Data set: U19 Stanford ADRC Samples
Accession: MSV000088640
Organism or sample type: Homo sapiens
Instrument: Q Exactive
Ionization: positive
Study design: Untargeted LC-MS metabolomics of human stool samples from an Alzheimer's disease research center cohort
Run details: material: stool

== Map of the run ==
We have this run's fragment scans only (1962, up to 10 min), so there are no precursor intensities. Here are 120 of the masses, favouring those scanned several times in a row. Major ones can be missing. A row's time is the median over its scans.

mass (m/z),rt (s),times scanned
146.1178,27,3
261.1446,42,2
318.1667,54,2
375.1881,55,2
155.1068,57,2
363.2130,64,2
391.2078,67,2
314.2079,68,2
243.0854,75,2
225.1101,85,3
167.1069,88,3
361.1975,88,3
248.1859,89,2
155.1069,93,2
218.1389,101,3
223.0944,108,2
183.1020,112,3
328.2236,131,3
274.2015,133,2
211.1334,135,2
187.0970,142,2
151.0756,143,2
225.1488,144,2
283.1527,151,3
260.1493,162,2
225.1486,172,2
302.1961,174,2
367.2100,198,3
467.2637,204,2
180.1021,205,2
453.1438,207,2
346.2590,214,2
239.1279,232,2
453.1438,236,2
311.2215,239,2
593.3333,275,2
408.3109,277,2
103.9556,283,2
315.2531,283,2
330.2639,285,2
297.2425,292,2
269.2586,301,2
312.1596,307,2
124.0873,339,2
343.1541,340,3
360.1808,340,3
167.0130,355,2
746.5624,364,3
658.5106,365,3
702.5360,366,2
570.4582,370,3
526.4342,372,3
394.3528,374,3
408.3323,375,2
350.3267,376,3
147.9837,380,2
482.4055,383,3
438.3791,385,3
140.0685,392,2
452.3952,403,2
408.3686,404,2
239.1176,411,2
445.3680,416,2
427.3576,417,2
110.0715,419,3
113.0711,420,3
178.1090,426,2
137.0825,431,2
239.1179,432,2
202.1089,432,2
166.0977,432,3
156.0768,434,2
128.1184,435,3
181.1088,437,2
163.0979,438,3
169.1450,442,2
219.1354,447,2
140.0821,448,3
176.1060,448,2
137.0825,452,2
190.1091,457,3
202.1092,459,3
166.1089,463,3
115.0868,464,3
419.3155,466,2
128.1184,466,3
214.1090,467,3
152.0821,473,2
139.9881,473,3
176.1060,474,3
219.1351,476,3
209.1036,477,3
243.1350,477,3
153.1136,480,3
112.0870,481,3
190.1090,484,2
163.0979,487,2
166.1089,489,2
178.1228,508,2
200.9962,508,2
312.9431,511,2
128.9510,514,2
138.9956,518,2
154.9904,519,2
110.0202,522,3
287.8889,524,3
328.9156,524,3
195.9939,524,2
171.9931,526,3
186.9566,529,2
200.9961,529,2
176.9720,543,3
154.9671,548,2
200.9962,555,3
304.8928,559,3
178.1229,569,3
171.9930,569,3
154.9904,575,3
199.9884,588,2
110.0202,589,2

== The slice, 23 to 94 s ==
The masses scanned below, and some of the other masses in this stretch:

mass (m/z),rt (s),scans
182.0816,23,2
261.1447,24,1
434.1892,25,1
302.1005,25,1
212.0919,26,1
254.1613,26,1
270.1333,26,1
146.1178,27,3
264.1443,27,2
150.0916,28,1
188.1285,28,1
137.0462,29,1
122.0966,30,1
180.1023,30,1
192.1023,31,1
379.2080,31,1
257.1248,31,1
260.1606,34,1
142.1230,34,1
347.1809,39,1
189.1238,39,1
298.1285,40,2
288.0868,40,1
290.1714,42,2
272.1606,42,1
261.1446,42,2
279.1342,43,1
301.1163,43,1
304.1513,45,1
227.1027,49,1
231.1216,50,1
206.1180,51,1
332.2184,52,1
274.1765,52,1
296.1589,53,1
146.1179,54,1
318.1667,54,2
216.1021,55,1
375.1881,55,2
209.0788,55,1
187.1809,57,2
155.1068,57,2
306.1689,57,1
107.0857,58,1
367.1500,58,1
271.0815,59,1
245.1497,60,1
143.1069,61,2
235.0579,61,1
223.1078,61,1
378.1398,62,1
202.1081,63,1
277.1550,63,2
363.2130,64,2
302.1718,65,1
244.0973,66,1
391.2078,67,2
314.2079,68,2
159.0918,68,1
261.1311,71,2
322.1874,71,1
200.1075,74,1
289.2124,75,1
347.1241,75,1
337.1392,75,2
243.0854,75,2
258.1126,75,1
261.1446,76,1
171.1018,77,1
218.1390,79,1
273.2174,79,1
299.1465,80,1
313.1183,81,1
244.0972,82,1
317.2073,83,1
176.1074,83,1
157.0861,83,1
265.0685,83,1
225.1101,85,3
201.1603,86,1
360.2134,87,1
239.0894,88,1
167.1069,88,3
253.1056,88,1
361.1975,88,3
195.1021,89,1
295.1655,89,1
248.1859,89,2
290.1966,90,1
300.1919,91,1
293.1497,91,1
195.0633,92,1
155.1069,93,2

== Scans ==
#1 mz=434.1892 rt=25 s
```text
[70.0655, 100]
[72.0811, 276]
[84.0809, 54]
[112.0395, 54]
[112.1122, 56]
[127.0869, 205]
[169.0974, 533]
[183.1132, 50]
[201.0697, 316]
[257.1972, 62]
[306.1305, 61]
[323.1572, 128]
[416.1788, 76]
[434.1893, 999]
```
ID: Likely formula C17H31N5O4S2 ([M+H]+, ion C17H32N5O4S2+). Class: Carboxylic acids and derivatives.
Fragment ions: 70.0655: C4H8N+; 72.0811: C4H10N+; 84.0809: C5H10N+; 112.0395: C5H6NO2+; 112.1122: C7H14N+; 127.0869: C6H11N2O+; 169.0974: C8H13N2O2+; 183.1132: C9H15N2O2+; 257.1972: C12H25N4O2+ (C5H7NO2S2 lost); 306.1305: C12H24N3O2S2+ (C5H8N2O2 lost); 323.1572: C12H27N4O2S2+ (C5H5NO2 lost); 416.1788: C17H30N5O3S2+ (H2O lost); 434.1893: C17H32N5O4S2+ precursor

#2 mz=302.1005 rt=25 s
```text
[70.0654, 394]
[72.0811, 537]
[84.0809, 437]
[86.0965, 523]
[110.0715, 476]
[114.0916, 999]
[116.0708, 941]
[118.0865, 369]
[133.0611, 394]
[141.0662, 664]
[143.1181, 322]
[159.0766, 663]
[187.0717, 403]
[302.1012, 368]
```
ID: Likely formula C11H21NO6 ([M+K]+, ion C11H21KNO6+). Class: Carboxylic acids and derivatives. This ion alone may not settle the call.
Fragment ions: 70.0654: C4H8N+; 72.0811: C4H10N+; 84.0809: C5H10N+; 86.0965: C5H12N+; 114.0916: C6H12NO+ (C5H9KO5 lost); 116.0708: C5H10NO2+ (C6H11KO4 lost); 118.0865: C5H12NO2+ (C6H9KO4 lost); 302.1012: C11H21KNO6+ precursor

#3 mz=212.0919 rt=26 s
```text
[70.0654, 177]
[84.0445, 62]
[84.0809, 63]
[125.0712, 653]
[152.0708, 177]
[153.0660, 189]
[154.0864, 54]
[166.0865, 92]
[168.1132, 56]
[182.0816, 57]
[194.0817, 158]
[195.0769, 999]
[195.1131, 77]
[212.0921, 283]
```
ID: Composition C10H14NO4+; not identified further. A better scan would help confirm this. Some main peaks are unassigned, so the spectrum may be mixed.

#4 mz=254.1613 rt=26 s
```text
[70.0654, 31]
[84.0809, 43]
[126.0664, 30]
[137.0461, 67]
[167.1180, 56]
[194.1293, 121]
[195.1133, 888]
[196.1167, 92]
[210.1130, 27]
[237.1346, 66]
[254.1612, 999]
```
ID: Tentatively Verpacamide A, NC(N)=NCCCC1NC(=O)C2CCCN2C1=O or a related isomer (C11H19N5O2, [M+H]+). Class: Carboxylic acids and derivatives.
Fragment ions: 84.0809: C5H10N+ (C6H10N4O2 lost); 137.0461: C5H5N4O+ (C6H15NO lost); 167.1180: C9H15N2O+ (C2H5N3O lost); 194.1293: C10H16N3O+ (CH4N2O lost); 195.1133: C10H15N2O2+ (CH5N3 lost); 237.1346: C11H17N4O2+ (NH3 lost); 254.1612: C11H20N5O2+ precursor

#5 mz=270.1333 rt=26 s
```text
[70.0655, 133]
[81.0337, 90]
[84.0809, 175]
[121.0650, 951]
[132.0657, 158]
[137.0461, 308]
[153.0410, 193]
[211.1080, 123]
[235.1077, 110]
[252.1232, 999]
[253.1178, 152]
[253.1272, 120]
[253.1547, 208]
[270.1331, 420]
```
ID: Best ion formula, uncertain: C13H20NO5+. This ion alone may not settle the call.
Fragment ions: 70.0655: C4H8N+; 81.0337: C5H5O+ (C8H15NO4 lost); 84.0809: C5H10N+ (C8H10O5 lost); 121.0650: C8H9O+ (C5H11NO4 lost); 132.0657: C5H10NO3+ (C8H10O2 lost); 252.1232: C13H18NO4+ (H2O lost); 270.1331: C13H20NO5+ precursor

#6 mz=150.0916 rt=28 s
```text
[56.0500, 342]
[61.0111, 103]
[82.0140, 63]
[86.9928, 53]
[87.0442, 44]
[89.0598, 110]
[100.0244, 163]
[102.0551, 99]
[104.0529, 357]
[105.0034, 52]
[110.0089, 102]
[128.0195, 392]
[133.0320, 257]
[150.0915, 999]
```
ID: Best ion formula, uncertain: C9H12NO+. A better scan would help confirm this. Some main peaks are unassigned, so the spectrum may be mixed.

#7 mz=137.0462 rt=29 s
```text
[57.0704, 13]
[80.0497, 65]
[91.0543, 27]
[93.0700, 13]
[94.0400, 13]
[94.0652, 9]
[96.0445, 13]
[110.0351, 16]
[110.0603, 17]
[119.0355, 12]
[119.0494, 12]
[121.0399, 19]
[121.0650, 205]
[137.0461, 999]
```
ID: Likely formula C5H4N4O ([M+H]+, ion C5H5N4O+).

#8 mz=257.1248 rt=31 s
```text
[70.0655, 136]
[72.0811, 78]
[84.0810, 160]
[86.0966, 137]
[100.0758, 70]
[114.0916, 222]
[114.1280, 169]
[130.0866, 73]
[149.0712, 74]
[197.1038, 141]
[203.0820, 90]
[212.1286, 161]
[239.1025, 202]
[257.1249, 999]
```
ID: Likely formula C10H16N4O4 ([M+H]+, ion C10H17N4O4+). A better scan would help confirm this.
Fragment ions: 70.0655: C4H8N+ (C6H9N3O4 lost); 72.0811: C4H10N+ (C6H7N3O4 lost); 84.0810: C5H10N+ (C5H7N3O4 lost); 86.0966: C5H12N+ (C5H5N3O4 lost); 100.0758: C5H10NO+ (C5H7N3O3 lost); 114.0916: C6H12NO+ (C4H5N3O3 lost); 114.1280: C7H16N+ (C3HN3O4 lost); 130.0866: C6H12NO2+ (C4H5N3O2 lost); 149.0712: C8H9N2O+ (C2H8N2O3 lost); 197.1038: C8H13N4O2+ (C2H4O2 lost); 257.1249: C10H17N4O4+ precursor

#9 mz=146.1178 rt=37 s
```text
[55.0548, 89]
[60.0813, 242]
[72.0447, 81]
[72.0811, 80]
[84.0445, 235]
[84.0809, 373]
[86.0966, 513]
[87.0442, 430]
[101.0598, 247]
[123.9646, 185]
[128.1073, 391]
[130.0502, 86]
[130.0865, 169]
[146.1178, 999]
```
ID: Composition C7H16NO2+; not identified further. A better scan would help confirm this.
Fragment ions: 55.0548: C4H7+ (C3H9NO2 lost); 60.0813: C3H10N+ (C4H6O2 lost); 72.0447: C3H6NO+ (C4H10O lost); 72.0811: C4H10N+ (C3H6O2 lost); 84.0445: C4H6NO+; 84.0809: C5H10N+ (C2H6O2 lost); 86.0966: C5H12N+ (C2H4O2 lost); 87.0442: C4H7O2+ (C3H9N lost); 101.0598: C5H9O2+ (C2H7N lost); 128.1073: C7H14NO+ (H2O lost); 130.0865: C6H12NO2+ (CH4 lost); 146.1178: C7H16NO2+ precursor

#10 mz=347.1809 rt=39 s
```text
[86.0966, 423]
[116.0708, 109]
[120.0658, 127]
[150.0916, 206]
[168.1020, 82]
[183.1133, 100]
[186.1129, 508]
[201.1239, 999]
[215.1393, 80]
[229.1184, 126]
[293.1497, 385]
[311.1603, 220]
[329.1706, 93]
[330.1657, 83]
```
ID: Likely formula C15H26N2O7 ([M+H]+, ion C15H27N2O7+).
Fragment ions: 86.0966: C5H12N+; 116.0708: C5H10NO2+; 120.0658: C4H10NO3+; 150.0916: C9H12NO+ (C6H15NO6 lost); 168.1020: C9H14NO2+ (C6H13NO5 lost); 183.1133: C9H15N2O2+ (C6H12O5 lost); 186.1129: C9H16NO3+ (C6H11NO4 lost); 201.1239: C9H17N2O3+ (C6H10O4 lost); 215.1393: C10H19N2O3+ (C5H8O4 lost); 229.1184: C10H17N2O4+ (C5H10O3 lost); 293.1497: C15H21N2O4+ (3 H2O lost); 311.1603: C15H23N2O5+ (2 H2O lost); 329.1706: C15H25N2O6+ (H2O lost)

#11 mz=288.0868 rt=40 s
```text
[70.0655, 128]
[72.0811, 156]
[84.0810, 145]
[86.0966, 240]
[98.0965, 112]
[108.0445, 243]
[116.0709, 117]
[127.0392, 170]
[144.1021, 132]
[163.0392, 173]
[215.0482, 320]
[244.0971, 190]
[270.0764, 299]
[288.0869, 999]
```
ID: Likely formula C15H13NO5 ([M+H]+, ion C15H14NO5+).

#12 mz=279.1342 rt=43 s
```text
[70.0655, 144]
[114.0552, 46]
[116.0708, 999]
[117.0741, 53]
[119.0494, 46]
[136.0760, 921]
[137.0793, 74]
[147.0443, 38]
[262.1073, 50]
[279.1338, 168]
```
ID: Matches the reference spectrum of tyrosyl-proline. Formula C14H18N2O4, ion [M+H]+, structure C1(C(=O)O)CCCN1C(=O)C(N)Cc1ccc(O)cc1. No standard was run, so an isomer is possible. Class: Carboxylic acids and derivatives.
Fragment ions: 70.0655: C4H8N+ pyrrolinium (proline/pyrrolidine immonium); 114.0552: C5H8NO2+ (piece *N1CCCC1C(=O)O); 116.0708: C5H10NO2+ (piece *N1CCCC1C(=O)O); 119.0494: C8H7O+ (C6H12N2O3 lost); 136.0760: C8H10NO+ tyrosine immonium; 147.0443: C9H7O2+ (C5H12N2O2 lost); 262.1073: C14H16NO4+ (NH3 lost); 279.1338: C14H19N2O4+ precursor

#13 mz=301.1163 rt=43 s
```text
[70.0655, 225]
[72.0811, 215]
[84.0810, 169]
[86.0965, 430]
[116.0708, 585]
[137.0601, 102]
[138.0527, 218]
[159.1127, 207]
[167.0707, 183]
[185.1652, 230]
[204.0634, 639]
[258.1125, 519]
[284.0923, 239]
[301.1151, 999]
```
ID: Comes out with scan 12, and together they fit one molecule, C14H18N2O4, as [M+H]+ there and [M+Na]+ here. Tentatively tyrosyl-proline, NC(Cc1ccc(O)cc1)C(=O)N1CCCC1C(=O)O or a related isomer (C14H18N2O4, [M+Na]+). This ion alone may not settle the call.
Fragment ions: 70.0655: C4H8N+; 72.0811: C4H10N+; 84.0810: C5H10N+; 86.0965: C5H12N+; 116.0708: C5H10NO2+ (C9H8NNaO2 lost); 137.0601: C8H9O2+ (C6H9N2NaO2 lost); 138.0527: C5H9NNaO2+ (C9H9NO2 lost); 159.1127: C7H15N2O2+ (C7H3NaO2 lost); 167.0707: C9H11O3+ (C5H7N2NaO lost); 204.0634: C9H11NNaO3+ (C5H7NO lost); 301.1151: C14H18N2NaO4+ precursor

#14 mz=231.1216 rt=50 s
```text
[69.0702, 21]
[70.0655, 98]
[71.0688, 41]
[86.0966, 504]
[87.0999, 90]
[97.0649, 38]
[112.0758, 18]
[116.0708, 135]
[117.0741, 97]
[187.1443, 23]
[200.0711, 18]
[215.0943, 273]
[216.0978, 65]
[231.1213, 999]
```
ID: Composition C14H16NO2+; not identified further. The selected precursor is its M+1 isotope peak.

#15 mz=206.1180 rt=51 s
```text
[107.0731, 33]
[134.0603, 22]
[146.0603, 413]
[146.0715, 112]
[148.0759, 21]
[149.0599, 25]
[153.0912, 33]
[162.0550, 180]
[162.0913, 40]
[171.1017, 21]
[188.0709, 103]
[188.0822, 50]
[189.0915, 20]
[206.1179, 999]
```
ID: Likely formula C12H15NO2 ([M+H]+, ion C12H16NO2+). A better scan would help confirm this.
Fragment ions: 134.0603: C8H8NO+ (C4H8O lost); 146.0603: C9H8NO+ (C3H8O lost); 149.0599: C9H9O2+ (C3H7N lost); 153.0912: C9H13O2+ (C3H3N lost); 162.0550: C9H8NO2+ (C3H8 lost); 162.0913: C10H12NO+ (C2H4O lost); 189.0915: C12H13O2+ (NH3 lost); 206.1179: C12H16NO2+ precursor

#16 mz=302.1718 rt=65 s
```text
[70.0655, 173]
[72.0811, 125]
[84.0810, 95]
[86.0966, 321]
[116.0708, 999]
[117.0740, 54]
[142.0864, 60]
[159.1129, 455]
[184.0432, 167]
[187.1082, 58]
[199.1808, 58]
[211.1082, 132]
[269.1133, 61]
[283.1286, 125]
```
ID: Best ion formula, uncertain: C13H24N3O5+. This ion alone may not settle the call.
Fragment ions: 70.0655: C4H8N+; 72.0811: C4H10N+; 84.0810: C5H10N+; 86.0966: C5H12N+; 116.0708: C5H10NO2+ (C8H14N2O3 lost); 142.0864: C7H12NO2+ (C6H12N2O3 lost); 159.1129: C7H15N2O2+ (C6H9NO3 lost); 187.1082: C8H15N2O3+ (C5H9NO2 lost); 199.1808: C11H23N2O+ (C2HNO4 lost); 211.1082: C10H15N2O3+ (C3H9NO2 lost)

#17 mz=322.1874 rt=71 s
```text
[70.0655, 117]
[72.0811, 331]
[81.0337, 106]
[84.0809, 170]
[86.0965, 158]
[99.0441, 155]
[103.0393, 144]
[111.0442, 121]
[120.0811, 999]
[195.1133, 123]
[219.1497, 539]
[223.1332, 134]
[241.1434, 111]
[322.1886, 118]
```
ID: Fragments with one fitting formula: 120.0811 C8H10N+, 111.0442 C6H7O2+, 103.0393 C4H7O3+, 99.0441 C5H7O2+, 86.0965 C5H12N+, 84.0809 C5H10N+, 81.0337 C5H5O+, 72.0811 C4H10N+, 70.0655 C4H8N+.

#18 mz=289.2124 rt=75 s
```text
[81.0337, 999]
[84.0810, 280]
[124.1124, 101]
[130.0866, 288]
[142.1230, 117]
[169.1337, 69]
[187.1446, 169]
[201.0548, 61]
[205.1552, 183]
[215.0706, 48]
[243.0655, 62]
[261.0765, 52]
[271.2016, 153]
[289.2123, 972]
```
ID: Likely formula C14H28N2O4 ([M+H]+, ion C14H29N2O4+).
Fragment ions: 81.0337: C5H5O+; 84.0810: C5H10N+; 124.1124: C8H14N+ (C6H15NO4 lost); 130.0866: C6H12NO2+ (C8H17NO2 lost); 142.1230: C8H16NO+ (C6H13NO3 lost); 169.1337: C9H17N2O+ (C5H12O3 lost); 187.1446: C9H19N2O2+ (C5H10O2 lost); 205.1552: C9H21N2O3+ (C5H8O lost); 271.2016: C14H27N2O3+ (H2O lost); 289.2123: C14H29N2O4+ precursor

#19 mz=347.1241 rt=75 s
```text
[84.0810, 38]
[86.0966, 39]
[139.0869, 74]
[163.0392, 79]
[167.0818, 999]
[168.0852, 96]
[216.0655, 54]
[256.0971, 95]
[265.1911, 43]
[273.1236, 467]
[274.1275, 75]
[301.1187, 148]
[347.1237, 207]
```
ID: Likely formula C17H18N2O6 ([M+H]+, ion C17H19N2O6+).
Fragment ions: 139.0869: C7H11N2O+; 163.0392: C9H7O3+ (C8H12N2O3 lost); 167.0818: C8H11N2O2+ (C9H8O4 lost); 216.0655: C12H10NO3+ (C5H9NO3 lost); 256.0971: C15H14NO3+ (C2H5NO3 lost); 273.1236: C15H17N2O3+ (C2H2O3 lost); 301.1187: C16H17N2O4+ (CH2O2 lost); 347.1237: C17H19N2O6+ precursor

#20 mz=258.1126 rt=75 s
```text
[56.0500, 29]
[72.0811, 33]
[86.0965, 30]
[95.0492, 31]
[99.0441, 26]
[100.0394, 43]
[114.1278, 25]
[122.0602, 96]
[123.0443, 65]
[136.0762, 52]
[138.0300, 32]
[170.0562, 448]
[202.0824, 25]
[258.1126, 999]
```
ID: Best ion formula, uncertain: C15H16NO3+.

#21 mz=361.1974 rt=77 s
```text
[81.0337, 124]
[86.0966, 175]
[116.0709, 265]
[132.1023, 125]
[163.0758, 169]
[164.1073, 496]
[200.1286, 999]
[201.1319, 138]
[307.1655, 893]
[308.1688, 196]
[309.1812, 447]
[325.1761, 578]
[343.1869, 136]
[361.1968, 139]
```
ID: Likely formula C16H28N2O7 ([M+H]+, ion C16H29N2O7+).
Fragment ions: 81.0337: C5H5O+; 86.0966: C5H12N+; 116.0709: C5H10NO2+; 132.1023: C6H14NO2+; 163.0758: C10H11O2+; 164.1073: C10H14NO+ (C6H15NO6 lost); 200.1286: C10H18NO3+ (C6H11NO4 lost); 307.1655: C16H23N2O4+ (3 H2O lost); 325.1761: C16H25N2O5+ (2 H2O lost); 343.1869: C16H27N2O6+ (H2O lost); 361.1968: C16H29N2O7+ precursor

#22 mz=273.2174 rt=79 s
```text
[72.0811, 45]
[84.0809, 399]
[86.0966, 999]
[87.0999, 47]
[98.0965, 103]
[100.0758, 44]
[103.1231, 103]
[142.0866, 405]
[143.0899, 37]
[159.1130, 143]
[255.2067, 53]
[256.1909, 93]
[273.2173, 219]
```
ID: Likely formula C14H28N2O3 ([M+H]+, ion C14H29N2O3+).
Fragment ions: 72.0811: C4H10N+; 84.0809: C5H10N+ (C9H19NO3 lost); 86.0966: C5H12N+ (C9H17NO3 lost); 98.0965: C6H12N+ (C8H17NO3 lost); 100.0758: C5H10NO+ (C9H19NO2 lost); 103.1231: C5H15N2+ (C9H14O3 lost); 142.0866: C7H12NO2+ (C7H17NO lost); 159.1130: C7H15N2O2+ (C7H14O lost); 255.2067: C14H27N2O2+ (H2O lost); 256.1909: C14H26NO3+ (NH3 lost); 273.2173: C14H29N2O3+ precursor

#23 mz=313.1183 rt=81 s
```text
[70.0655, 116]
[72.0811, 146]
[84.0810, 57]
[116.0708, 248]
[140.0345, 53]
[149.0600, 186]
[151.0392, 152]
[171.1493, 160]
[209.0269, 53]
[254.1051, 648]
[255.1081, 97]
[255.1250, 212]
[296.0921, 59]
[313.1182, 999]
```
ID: Formula C17H16N2O4 ([M+H]+), rings plus double bonds: 11. No structure assigned.
Fragment ions: 70.0655: C4H8N+; 72.0811: C4H10N+; 84.0810: C5H10N+; 116.0708: C5H10NO2+ (C12H7NO2 lost); 140.0345: C6H6NO3+ (C11H11NO lost); 149.0600: C9H9O2+ (C8H8N2O2 lost); 151.0392: C8H7O3+ (C9H10N2O lost); 254.1051: C15H14N2O2+•; 255.1250: C16H17NO2+•; 296.0921: C17H14NO4+ (NH3 lost); 313.1182: C17H17N2O4+ precursor

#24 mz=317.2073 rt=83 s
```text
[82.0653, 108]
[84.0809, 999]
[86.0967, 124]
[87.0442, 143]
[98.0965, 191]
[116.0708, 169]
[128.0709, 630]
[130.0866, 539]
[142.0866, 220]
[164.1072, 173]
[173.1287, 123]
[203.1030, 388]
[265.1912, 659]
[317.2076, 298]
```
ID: Likely formula C15H28N2O5 ([M+H]+, ion C15H29N2O5+).
Fragment ions: 82.0653: C5H8N+; 84.0809: C5H10N+; 86.0967: C5H12N+; 87.0442: C4H7O2+; 98.0965: C6H12N+; 116.0708: C5H10NO2+; 128.0709: C6H10NO2+ (C9H19NO3 lost); 130.0866: C6H12NO2+ (C9H17NO3 lost); 142.0866: C7H12NO2+ (C8H17NO3 lost); 164.1072: C10H14NO+; 173.1287: C8H17N2O2+ (C7H12O3 lost); 203.1030: C8H15N2O4+ (C7H14O lost); 317.2076: C15H29N2O5+ precursor

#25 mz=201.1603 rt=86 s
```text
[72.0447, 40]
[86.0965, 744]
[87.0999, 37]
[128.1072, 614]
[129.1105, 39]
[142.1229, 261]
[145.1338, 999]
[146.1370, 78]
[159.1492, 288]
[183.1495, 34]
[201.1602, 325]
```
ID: C10H20N2O2, [M+H]+, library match (level 2). SMILES CCC(=O)NCCCCCNC(C)=O Isomers are not excluded.
Fragment ions: 72.0447: C3H6NO+ (C7H15NO lost); 86.0965: C5H12N+ (C5H9NO2 lost); 128.1072: C7H14NO+ (C3H7NO lost); 142.1229: C8H16NO+ (piece *CCCCCNC(=O)CC); 145.1338: C7H17N2O+ (piece *NCCCCCNC(C)=O); 159.1492: C8H19N2O+ (C2H2O lost); 183.1495: C10H19N2O+ (H2O lost); 201.1602: C10H21N2O2+ precursor

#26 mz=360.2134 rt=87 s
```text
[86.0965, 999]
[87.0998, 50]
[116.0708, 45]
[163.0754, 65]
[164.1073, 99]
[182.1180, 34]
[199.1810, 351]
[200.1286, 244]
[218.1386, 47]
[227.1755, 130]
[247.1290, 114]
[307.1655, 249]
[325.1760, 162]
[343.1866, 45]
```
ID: Tentatively Leu-Leu-Asp, CC(C)CC(N)C(=O)NC(CC(C)C)C(=O)NC(CC(=O)O)C(=O)O or a related isomer (C16H29N3O6, [M+H]+).
Fragment ions: 86.0965: C5H12N+; 116.0708: C5H10NO2+; 163.0754: C10H11O2+; 164.1073: C10H14NO+ (C6H16N2O5 lost); 199.1810: C11H23N2O+ (C5H7NO5 lost); 200.1286: C10H18NO3+ (C6H12N2O3 lost); 218.1386: C10H20NO4+ (C6H10N2O2 lost); 227.1755: C12H23N2O2+ (C4H7NO4 lost); 247.1290: C10H19N2O5+ (C6H11NO lost); 307.1655: C16H23N2O4+ (2 H2O + NH3 lost); 325.1760: C16H25N2O5+ (H2O + NH3 lost); 343.1866: C16H27N2O6+ (NH3 lost)
Possible structures for C16H29N3O6 [M+H]+ (probability): Leu-Leu-Asp, CC(C)CC(N)C(=O)NC(CC(C)C)C(=O)NC(CC(=O)O)C(=O)O, p=0.26; Leu-Ile-Asp, CCC(C)C(NC(=O)C(N)CC(C)C)C(=O)NC(CC(=O)O)C(=O)O, p=0.07; Ile-Leu-Asp, CCC(C)C(N)C(=O)NC(CC(C)C)C(=O)NC(CC(=O)O)C(=O)O, p=0.05; Ile-Ile-Asp, CCC(C)C(N)C(=O)NC(C(=O)NC(CC(=O)O)C(=O)O)C(C)CC, p=0.05; none of these, p=0.57

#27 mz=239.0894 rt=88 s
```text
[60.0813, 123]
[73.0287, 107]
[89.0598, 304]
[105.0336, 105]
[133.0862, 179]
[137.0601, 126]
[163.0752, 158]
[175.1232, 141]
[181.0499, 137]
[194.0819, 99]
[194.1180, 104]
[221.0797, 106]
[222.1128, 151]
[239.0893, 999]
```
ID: Best ion formula, uncertain: C10H16NaO5+. This ion alone may not settle the call.
Fragment ions: 73.0287: C3H5O2+ (C7H11NaO3 lost); 89.0598: C4H9O2+ (C6H7NaO3 lost); 105.0336: C7H5O+; 133.0862: C6H13O3+ (C4H3NaO2 lost); 137.0601: C8H9O2+; 163.0752: C10H11O2+; 221.0797: C10H14NaO4+ (H2O lost); 239.0893: C10H16NaO5+ precursor

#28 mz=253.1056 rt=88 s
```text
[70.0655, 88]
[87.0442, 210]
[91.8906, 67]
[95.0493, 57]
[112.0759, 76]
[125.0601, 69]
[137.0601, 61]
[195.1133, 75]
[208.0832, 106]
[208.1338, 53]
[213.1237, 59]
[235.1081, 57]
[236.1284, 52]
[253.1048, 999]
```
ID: Neutral losses: CH3NO to 208.0832. Fragments with one fitting formula: 137.0601 C8H9O2+, 125.0601 C7H9O2+, 112.0759 C6H10NO+, 95.0493 C6H7O+, 87.0442 C4H7O2+, 70.0655 C4H8N+.

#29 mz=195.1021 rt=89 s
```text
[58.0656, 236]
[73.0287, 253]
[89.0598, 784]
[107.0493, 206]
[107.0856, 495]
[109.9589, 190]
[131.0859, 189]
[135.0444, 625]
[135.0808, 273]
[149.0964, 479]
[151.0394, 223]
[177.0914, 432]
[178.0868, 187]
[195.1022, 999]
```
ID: Likely formula C11H14O3 ([M+H]+, ion C11H15O3+).
Fragment ions: 73.0287: C3H5O2+ (C8H10O lost); 107.0493: C7H7O+ (C4H8O2 lost); 107.0856: C8H11+ (C3H4O3 lost); 131.0859: C10H11+ (CH2O2 + H2O lost); 135.0444: C8H7O2+ (C3H8O lost); 135.0808: C9H11O+ (C2H4O2 lost); 149.0964: C10H13O+ (CH2O2 lost); 151.0394: C8H7O3+ (C3H8 lost); 177.0914: C11H13O2+ (H2O lost); 195.1022: C11H15O3+ precursor

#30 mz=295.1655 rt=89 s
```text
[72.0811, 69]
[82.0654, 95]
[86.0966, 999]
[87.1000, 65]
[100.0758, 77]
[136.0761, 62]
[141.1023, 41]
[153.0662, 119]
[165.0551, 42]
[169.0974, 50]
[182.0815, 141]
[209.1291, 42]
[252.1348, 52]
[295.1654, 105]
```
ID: [M+H]+ of C15H22N2O4; probably H-Leu-Tyr-OH, CC(C)CC(N)C(=O)NC(Cc1ccc(O)cc1)C(=O)O or a near isomer. Class: Carboxylic acids and derivatives.
Fragment ions: 72.0811: C4H10N+; 82.0654: C5H8N+; 86.0966: C5H12N+; 100.0758: C5H10NO+ (C10H13NO3 lost); 136.0761: C8H10NO+ (C7H13NO3 lost); 141.1023: C7H13N2O+ (C8H10O3 lost); 153.0662: C7H9N2O2+ (C8H14O2 lost); 165.0551: C9H9O3+ (C6H14N2O lost); 169.0974: C8H13N2O2+ (C7H10O2 lost); 182.0815: C9H12NO3+ (C6H11NO lost); 209.1291: C11H17N2O2+ (C4H6O2 lost); 295.1654: C15H23N2O4+ precursor
Possible structures for C15H22N2O4 [M+H]+ (probability): H-Leu-Tyr-OH, CC(C)CC(N)C(=O)NC(Cc1ccc(O)cc1)C(=O)O, p=0.44; Ile-Tyr, CCC(C)C(N)C(=O)NC(Cc1ccc(O)cc1)C(=O)O, p=0.25; none of these, p=0.31

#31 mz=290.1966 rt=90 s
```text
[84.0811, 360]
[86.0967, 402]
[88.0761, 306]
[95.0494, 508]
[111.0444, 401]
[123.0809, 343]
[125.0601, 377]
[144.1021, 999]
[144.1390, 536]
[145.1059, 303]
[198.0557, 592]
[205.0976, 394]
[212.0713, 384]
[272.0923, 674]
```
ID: Best ion formula, uncertain: C14H28NO5+.
Fragment ions: 84.0811: C5H10N+; 86.0967: C5H12N+; 88.0761: C4H10NO+; 95.0494: C6H7O+; 111.0444: C6H7O2+; 123.0809: C8H11O+; 125.0601: C7H9O2+; 144.1021: C7H14NO2+ (C7H14O3 lost); 144.1390: C8H18NO+ (C6H10O4 lost)

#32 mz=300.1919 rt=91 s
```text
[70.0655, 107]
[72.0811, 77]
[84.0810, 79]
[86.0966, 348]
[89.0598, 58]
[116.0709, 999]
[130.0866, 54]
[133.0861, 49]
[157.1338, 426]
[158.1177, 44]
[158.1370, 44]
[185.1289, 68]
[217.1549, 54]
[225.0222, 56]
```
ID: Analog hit: Leucylproline | CC(C)CC(N)C(=O)N1CCCC1C(=O)O | [M+H]+ | delta +71.0371 | +C3H5NO. (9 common, 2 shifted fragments) That gives C14H25N3O4 ([M+H]+). The formula is firmer than the structure.
Fragment ions: 70.0655: C4H8N+; 72.0811: C4H10N+; 84.0810: C5H10N+; 86.0966: C5H12N+; 116.0709: C5H10NO2+ (C9H16N2O2 lost); 130.0866: C6H12NO2+ (C8H14N2O2 lost); 157.1338: C8H17N2O+ (C6H9NO3 lost)

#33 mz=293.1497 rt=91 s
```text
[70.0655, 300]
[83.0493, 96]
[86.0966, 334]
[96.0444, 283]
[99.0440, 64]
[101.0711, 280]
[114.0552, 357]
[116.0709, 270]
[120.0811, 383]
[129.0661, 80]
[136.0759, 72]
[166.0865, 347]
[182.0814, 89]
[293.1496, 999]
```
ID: Likely formula C15H20N2O4 ([M+H]+, ion C15H21N2O4+). Class: Carboxylic acids and derivatives.
Fragment ions: 70.0655: C4H8N+; 83.0493: C5H7O+; 86.0966: C5H12N+; 96.0444: C5H6NO+ (C10H15NO3 lost); 99.0440: C5H7O2+ (C10H14N2O2 lost); 101.0711: C4H9N2O+ (C11H12O3 lost); 114.0552: C5H8NO2+ (C10H13NO2 lost); 116.0709: C5H10NO2+ (C10H11NO2 lost); 120.0811: C8H10N+ (C7H11NO4 lost); 129.0661: C5H9N2O2+ (C10H12O2 lost); 136.0759: C8H10NO+ (C7H11NO3 lost); 166.0865: C9H12NO2+ (C6H9NO2 lost); 182.0814: C9H12NO3+ (C6H9NO lost); 293.1496: C15H21N2O4+ precursor

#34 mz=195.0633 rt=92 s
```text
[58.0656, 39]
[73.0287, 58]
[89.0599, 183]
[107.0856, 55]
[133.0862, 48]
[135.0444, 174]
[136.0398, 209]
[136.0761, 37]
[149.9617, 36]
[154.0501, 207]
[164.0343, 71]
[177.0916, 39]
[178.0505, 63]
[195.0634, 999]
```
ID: Composition C8H12NaO4+; not identified further. This ion alone may not settle the call.

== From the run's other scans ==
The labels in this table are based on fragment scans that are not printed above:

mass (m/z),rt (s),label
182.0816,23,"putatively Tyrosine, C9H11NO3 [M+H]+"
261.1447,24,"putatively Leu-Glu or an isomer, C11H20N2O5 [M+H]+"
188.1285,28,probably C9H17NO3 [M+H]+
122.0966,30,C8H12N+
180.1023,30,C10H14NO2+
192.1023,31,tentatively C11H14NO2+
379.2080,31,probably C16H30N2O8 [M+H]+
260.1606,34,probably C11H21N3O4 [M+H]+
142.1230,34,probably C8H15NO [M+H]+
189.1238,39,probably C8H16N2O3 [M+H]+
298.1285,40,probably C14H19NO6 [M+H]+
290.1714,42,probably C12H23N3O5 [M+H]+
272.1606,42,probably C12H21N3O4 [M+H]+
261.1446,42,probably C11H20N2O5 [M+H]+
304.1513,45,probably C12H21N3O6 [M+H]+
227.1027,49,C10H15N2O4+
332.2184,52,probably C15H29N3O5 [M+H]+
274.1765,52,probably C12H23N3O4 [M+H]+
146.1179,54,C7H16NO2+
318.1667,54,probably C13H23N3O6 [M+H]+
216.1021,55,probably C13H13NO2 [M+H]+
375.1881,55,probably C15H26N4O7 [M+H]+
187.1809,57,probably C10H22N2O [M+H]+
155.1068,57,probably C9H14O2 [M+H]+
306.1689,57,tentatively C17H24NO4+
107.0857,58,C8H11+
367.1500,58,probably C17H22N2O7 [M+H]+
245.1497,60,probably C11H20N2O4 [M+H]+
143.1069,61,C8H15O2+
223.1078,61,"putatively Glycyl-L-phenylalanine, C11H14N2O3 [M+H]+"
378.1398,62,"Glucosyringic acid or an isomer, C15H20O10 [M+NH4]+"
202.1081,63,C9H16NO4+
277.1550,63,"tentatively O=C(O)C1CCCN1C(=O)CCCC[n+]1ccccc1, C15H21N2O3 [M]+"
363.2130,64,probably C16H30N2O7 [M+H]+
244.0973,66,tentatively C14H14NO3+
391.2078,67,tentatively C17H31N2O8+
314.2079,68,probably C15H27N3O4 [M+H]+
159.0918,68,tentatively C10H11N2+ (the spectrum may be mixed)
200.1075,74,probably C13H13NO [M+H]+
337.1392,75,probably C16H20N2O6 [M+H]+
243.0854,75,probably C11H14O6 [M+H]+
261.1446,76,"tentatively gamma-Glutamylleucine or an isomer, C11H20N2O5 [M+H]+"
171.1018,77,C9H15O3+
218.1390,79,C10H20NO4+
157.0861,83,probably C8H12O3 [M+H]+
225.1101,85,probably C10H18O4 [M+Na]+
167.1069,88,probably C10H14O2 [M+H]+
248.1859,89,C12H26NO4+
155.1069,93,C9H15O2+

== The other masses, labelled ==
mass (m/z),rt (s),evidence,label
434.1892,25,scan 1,probably C17H31N5O4S2 [M+H]+
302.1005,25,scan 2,probably C11H21NO6 [M+K]+
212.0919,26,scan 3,probably C10H14NO4+ (the spectrum may be mixed)
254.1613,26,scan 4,"tentatively Verpacamide A or an isomer, C11H19N5O2 [M+H]+"
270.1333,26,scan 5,tentatively C13H20NO5+
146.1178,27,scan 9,probably C7H16NO2+
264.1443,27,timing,probably [M+H]+ of the molecule that gives 302.1005 (C11H21NO6)
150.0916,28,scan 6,tentatively C9H12NO+ (the spectrum may be mixed)
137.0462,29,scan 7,probably C5H4N4O [M+H]+
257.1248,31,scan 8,probably C10H16N4O4 [M+H]+
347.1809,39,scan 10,probably C15H26N2O7 [M+H]+
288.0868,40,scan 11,probably C15H13NO5 [M+H]+
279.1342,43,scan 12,"putatively tyrosyl-proline, C14H18N2O4 [M+H]+"
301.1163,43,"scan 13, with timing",probably [M+Na]+ of the molecule that gives 279.1342 (putatively tyrosyl-proline)
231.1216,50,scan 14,perhaps an isotope peak of C14H16NO2+
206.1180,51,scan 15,probably C12H15NO2 [M+H]+
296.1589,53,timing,probably [M+Na]+ of the molecule that gives 274.1765 (C12H23N3O4)
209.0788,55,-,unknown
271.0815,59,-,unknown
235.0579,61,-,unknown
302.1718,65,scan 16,tentatively C13H24N3O5+
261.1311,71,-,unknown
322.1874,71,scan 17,unknown
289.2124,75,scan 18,probably C14H28N2O4 [M+H]+
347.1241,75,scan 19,probably C17H18N2O6 [M+H]+
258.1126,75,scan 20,tentatively C15H16NO3+
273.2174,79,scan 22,probably C14H28N2O3 [M+H]+
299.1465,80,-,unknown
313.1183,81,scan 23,probably C17H16N2O4 [M+H]+
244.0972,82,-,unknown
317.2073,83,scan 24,probably C15H28N2O5 [M+H]+
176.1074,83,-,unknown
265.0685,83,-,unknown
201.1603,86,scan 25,"putatively CCC(=O)NCCCCCNC(C)=O, C10H20N2O2 [M+H]+"
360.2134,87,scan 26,"tentatively Leu-Leu-Asp or an isomer, C16H29N3O6 [M+H]+"
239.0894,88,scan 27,tentatively C10H16NaO5+
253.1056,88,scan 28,unknown
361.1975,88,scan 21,probably C16H28N2O7 [M+H]+
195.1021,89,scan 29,probably C11H14O3 [M+H]+
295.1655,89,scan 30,"likely H-Leu-Tyr-OH or an isomer, C15H22N2O4 [M+H]+"
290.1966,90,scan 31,tentatively C14H28NO5+
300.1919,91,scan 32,probably C14H25N3O4 [M+H]+
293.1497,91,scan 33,probably C15H20N2O4 [M+H]+
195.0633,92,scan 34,probably C8H12NaO4+

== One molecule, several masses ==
- At 25 s, 2 masses probably come from one molecule, C11H21NO6: 302.1005 [M+K]+ and 264.1443 [M+H]+.
- At 43 s, 2 masses probably come from one molecule, putatively tyrosyl-proline (C14H18N2O4): 279.1342 [M+H]+ and 301.1163 [M+Na]+.
- At 52 s, 2 masses probably come from one molecule, C12H23N3O4: 274.1765 [M+H]+ and 296.1589 [M+Na]+.